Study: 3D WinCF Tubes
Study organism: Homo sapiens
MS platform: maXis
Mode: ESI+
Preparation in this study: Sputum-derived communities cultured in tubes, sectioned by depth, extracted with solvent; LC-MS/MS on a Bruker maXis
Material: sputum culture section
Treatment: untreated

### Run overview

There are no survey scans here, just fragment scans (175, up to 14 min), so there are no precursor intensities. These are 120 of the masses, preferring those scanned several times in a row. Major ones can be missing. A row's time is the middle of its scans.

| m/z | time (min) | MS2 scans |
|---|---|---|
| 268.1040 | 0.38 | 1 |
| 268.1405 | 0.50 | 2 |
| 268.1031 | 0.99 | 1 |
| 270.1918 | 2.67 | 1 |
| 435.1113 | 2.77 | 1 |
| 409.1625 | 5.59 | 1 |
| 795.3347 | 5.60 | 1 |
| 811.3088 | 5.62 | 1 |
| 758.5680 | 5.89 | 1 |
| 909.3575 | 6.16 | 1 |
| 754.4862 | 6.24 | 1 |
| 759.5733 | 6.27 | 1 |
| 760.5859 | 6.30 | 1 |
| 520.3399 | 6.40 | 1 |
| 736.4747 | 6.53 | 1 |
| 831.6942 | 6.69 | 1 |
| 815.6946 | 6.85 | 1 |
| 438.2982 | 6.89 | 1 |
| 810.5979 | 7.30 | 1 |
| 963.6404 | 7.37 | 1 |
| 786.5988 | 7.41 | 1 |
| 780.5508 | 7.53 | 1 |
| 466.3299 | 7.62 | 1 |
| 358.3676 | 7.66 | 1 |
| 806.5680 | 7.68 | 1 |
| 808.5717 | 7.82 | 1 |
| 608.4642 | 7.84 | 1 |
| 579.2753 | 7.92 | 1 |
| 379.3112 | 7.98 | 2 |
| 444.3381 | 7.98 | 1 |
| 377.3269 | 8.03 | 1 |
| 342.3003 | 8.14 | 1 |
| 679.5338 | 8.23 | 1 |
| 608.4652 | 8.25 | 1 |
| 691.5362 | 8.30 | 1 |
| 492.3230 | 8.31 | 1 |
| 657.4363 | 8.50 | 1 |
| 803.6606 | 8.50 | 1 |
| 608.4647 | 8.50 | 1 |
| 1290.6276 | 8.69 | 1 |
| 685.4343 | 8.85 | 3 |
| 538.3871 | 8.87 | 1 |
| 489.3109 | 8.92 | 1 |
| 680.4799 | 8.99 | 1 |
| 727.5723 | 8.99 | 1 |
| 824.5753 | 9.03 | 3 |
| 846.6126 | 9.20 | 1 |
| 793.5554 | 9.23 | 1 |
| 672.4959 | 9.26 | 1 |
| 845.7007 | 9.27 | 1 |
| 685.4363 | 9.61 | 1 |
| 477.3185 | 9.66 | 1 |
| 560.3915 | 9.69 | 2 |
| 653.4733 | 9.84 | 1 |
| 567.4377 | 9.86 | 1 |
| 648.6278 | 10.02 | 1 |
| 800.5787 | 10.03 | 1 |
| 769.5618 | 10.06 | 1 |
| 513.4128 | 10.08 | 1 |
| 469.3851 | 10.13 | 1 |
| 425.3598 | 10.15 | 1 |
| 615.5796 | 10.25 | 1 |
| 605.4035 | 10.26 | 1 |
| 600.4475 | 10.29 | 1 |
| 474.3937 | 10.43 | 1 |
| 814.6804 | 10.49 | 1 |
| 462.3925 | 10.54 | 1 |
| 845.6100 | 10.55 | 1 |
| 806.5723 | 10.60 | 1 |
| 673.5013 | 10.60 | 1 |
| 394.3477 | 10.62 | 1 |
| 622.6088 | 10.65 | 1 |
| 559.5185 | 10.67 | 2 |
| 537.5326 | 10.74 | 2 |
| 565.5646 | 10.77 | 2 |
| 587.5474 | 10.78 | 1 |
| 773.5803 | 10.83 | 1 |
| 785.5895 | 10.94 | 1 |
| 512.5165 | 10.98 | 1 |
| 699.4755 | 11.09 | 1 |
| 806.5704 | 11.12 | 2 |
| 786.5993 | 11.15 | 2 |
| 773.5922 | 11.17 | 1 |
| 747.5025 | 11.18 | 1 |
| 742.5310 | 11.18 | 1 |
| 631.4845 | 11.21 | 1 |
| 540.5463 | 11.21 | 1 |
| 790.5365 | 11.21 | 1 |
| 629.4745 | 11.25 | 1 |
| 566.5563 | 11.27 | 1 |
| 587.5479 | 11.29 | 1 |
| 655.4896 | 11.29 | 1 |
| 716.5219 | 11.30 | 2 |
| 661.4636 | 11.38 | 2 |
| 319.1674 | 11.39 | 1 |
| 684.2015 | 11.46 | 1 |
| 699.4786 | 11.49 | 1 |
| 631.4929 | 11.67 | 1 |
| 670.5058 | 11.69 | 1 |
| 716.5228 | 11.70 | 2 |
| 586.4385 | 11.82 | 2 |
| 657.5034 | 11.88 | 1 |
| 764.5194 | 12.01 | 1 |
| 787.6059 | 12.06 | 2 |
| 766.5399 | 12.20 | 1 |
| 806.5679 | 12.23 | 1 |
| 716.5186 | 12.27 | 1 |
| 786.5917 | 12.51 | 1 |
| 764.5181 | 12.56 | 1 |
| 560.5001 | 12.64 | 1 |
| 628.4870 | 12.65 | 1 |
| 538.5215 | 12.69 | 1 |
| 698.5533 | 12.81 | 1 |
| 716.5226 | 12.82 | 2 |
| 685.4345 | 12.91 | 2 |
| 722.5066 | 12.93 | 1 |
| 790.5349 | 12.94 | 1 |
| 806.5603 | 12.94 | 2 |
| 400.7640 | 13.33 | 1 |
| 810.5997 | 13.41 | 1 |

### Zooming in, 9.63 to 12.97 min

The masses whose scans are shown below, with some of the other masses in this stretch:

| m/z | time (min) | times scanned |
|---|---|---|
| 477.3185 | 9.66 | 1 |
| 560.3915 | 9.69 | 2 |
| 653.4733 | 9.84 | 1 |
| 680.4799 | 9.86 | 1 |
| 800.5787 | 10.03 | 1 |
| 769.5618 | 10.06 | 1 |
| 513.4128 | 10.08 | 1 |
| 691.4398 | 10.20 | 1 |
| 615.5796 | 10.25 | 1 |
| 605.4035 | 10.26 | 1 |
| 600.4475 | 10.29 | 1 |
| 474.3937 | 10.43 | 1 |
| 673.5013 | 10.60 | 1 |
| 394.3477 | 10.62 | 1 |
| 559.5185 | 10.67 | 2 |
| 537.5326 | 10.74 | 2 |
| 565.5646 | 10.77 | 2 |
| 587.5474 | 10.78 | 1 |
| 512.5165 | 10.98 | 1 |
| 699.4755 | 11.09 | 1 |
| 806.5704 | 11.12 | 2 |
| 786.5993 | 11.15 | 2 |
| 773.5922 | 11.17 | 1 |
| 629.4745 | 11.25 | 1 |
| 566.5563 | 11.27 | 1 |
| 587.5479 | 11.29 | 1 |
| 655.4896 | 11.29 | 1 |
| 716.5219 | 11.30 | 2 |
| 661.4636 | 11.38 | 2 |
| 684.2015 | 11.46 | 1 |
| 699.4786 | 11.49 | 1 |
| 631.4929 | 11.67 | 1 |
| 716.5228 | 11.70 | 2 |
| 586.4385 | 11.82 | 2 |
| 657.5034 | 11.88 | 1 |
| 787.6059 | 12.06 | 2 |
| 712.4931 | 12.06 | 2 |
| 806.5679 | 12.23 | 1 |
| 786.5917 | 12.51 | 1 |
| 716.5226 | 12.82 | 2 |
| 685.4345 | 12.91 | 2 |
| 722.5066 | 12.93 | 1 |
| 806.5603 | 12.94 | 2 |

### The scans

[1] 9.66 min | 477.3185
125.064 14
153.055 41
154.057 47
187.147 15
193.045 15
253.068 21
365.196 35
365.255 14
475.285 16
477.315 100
Tentative composition C26H46NaO6+. This scan alone may not settle the call.

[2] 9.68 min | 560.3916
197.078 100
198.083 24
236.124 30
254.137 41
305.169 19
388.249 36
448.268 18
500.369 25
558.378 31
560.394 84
Precursor loses C2H4O2 to 500.369. Ion C31H55NNaO6+, likely [M+Na]+ of C31H55NO6; structure open. This scan alone may not settle the call. Estimated probability 0.77.

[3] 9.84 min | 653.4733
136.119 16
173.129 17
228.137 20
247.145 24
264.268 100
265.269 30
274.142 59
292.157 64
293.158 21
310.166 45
Tentative composition C36H65N2O8+. This scan alone may not settle the call. Estimated probability 0.69.

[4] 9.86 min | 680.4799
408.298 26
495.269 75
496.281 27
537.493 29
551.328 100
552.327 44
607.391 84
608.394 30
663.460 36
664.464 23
Tentative composition C42H67NO4P+. This scan alone may not settle the call.

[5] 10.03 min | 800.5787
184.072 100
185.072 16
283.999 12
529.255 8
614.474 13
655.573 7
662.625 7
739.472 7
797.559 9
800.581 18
Ion C44H83NO9P+, likely [M+H]+ of C44H82NO9P; structure open. Estimated probability 0.78. Likely class: Glycerophospholipids.

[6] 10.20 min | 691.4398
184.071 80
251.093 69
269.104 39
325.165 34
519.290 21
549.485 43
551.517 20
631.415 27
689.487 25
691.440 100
Precursor loses C2H4O2 to 631.415.

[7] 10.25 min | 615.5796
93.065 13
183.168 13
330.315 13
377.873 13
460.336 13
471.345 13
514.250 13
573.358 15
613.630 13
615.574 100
Tentative composition C38H76N2NaO2+. This ion alone may not settle the call. Some main peaks are unassigned, so the spectrum may be mixed.

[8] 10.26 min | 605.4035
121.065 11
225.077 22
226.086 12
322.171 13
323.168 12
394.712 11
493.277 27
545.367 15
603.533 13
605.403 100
Tentative composition C33H58NaO8+. This scan alone may not settle the call.

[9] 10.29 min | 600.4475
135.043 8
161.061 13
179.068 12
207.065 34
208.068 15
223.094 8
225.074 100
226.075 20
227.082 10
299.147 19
Ion C33H62NO8+, likely [M+NH4]+ of C33H58O8; structure open. This scan alone may not settle the call. Estimated probability 0.77.

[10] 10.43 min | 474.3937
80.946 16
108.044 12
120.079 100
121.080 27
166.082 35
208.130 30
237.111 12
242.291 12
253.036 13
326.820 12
Ion C30H52NO3+, likely [M+H]+ of C30H51NO3; structure open. Some main peaks are unassigned, so the spectrum may be mixed.

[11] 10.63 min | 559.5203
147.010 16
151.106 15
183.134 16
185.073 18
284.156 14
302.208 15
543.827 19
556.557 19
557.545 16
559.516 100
Tentative composition C34H68N2NaO2+. This ion alone may not settle the call.

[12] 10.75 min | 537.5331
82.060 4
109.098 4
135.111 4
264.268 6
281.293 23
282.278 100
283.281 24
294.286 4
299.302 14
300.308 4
Ion C34H69N2O2+, likely [M+H]+ of C34H68N2O2; structure open. This scan alone may not settle the call. Estimated probability 0.72.
Candidates for C34H68N2O2 [M+H]+, with the chance of each: N-[2-(hexadecanoylamino)ethyl]hexadecanamide, CCCCCCCCCCCCCCCC(=O)NCCNC(=O)CCCCCCCCCCCCCCC, p=0.22 | 2-hexyl-N-[2-(2-hexyldecanoylamino)ethyl]decanamide, CCCCCCCCC(CCCCCC)C(=O)NCCNC(=O)C(CCCCCC)CCCCCCCC, p=0.03 | something else, p=0.75

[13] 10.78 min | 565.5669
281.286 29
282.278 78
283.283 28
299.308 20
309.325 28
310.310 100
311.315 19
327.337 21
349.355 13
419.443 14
Peaks explained: 310.310 C20H40NO+, 309.325 C20H41N2+, 282.278 C18H36NO+. Tentative composition C36H73N2O2+. Estimated probability 0.57.
Candidates for C36H72N2O2 [M+H]+, with the chance of each: N-[2-(hexadecanoylamino)ethyl]octadecanamide, CCCCCCCCCCCCCCCCCC(=O)NCCNC(=O)CCCCCCCCCCCCCCC, p=0.20 | N-[4-(hexadecanoylamino)butyl]hexadecanamide, CCCCCCCCCCCCCCCC(=O)NCCCCNC(=O)CCCCCCCCCCCCCCC, p=0.07 | something else, p=0.73

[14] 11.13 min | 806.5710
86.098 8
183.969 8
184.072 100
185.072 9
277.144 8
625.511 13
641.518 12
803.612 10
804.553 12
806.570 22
Probably PC 38:6, C46H80NO8P, as [M+H]+. Estimated probability 0.74.

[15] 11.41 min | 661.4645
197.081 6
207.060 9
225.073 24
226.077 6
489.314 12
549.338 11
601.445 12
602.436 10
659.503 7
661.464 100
Precursor loses C2H4O2 to 601.445. Ion C37H66NaO8+, likely [M+Na]+ of C37H66O8; structure open. This ion alone may not settle the call. Estimated probability 0.72.

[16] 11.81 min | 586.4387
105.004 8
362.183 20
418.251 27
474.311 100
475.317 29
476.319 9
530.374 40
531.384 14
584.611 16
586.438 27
Precursor loses C4H8 to 530.374. Tentative composition C38H56N3O2+. This scan alone may not settle the call. Estimated probability 0.73.

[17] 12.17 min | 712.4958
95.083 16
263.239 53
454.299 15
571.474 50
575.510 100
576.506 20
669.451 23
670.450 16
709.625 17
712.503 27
Precursor loses C3H6 to 670.450, C2H8NO4P to 571.474.

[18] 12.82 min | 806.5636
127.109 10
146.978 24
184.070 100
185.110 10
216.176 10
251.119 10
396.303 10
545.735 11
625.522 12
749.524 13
Tentative composition C46H81NO8P+.

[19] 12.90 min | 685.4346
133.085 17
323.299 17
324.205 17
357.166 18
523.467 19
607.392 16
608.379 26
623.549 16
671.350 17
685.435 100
Ion formula C42H63NaO4P+; adduct and structure open. This ion alone may not settle the call.

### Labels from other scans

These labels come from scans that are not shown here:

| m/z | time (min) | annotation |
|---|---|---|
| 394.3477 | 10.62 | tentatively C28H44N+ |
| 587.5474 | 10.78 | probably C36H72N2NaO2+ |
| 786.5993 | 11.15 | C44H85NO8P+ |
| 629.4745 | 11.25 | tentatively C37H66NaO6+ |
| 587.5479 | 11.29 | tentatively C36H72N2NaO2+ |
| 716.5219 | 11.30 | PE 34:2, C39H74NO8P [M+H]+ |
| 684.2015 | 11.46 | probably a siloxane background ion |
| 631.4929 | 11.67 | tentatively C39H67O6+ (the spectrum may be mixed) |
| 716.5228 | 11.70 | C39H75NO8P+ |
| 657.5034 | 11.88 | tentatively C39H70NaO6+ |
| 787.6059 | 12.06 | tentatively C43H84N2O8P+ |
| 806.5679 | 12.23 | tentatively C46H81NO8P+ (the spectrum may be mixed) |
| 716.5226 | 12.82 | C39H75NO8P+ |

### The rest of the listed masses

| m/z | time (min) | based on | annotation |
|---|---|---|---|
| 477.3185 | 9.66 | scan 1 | tentatively C26H46NaO6+ |
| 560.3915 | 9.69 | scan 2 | probably C31H55NO6 [M+Na]+ |
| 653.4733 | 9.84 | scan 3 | tentatively C36H65N2O8+ |
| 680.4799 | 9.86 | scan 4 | tentatively C42H67NO4P+ |
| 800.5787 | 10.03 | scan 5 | probably C44H82NO9P [M+H]+ |
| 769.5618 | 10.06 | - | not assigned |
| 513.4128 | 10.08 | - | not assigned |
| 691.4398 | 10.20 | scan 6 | not assigned |
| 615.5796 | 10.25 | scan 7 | tentatively C38H76N2NaO2+ (the spectrum may be mixed) |
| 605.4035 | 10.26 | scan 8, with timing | probably [M+Na]+ of the molecule that gives 600.4475 (C33H58O8) |
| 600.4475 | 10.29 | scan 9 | probably C33H58O8 [M+NH4]+ |
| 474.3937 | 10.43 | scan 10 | probably C30H51NO3 [M+H]+ (the spectrum may be mixed) |
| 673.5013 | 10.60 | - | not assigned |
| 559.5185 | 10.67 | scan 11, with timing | probably [M+Na]+ of the molecule that gives 537.5326 (C34H68N2O2) |
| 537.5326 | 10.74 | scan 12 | probably C34H68N2O2 [M+H]+ |
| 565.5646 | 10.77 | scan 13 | tentatively C36H73N2O2+ |
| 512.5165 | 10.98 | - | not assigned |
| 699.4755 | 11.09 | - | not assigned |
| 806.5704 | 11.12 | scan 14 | likely PC 38:6, C46H80NO8P [M+H]+ |
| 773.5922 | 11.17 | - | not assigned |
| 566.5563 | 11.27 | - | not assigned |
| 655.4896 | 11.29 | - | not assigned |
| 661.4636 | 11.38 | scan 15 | probably C37H66O8 [M+Na]+ |
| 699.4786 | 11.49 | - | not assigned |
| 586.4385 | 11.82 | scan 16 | tentatively C38H56N3O2+ |
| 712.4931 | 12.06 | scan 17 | not assigned |
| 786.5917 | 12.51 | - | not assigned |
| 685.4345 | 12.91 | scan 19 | probably C42H63NaO4P+ |
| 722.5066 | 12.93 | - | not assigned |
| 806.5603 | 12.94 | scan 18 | tentatively C46H81NO8P+ |

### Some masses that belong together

- At 10.29 min, 2 masses probably come from one molecule, C33H58O8: 600.4475 [M+NH4]+ and 605.4035 [M+Na]+.
- At 10.74 min, 2 masses probably come from one molecule, C34H68N2O2: 537.5326 [M+H]+ and 559.5185 [M+Na]+.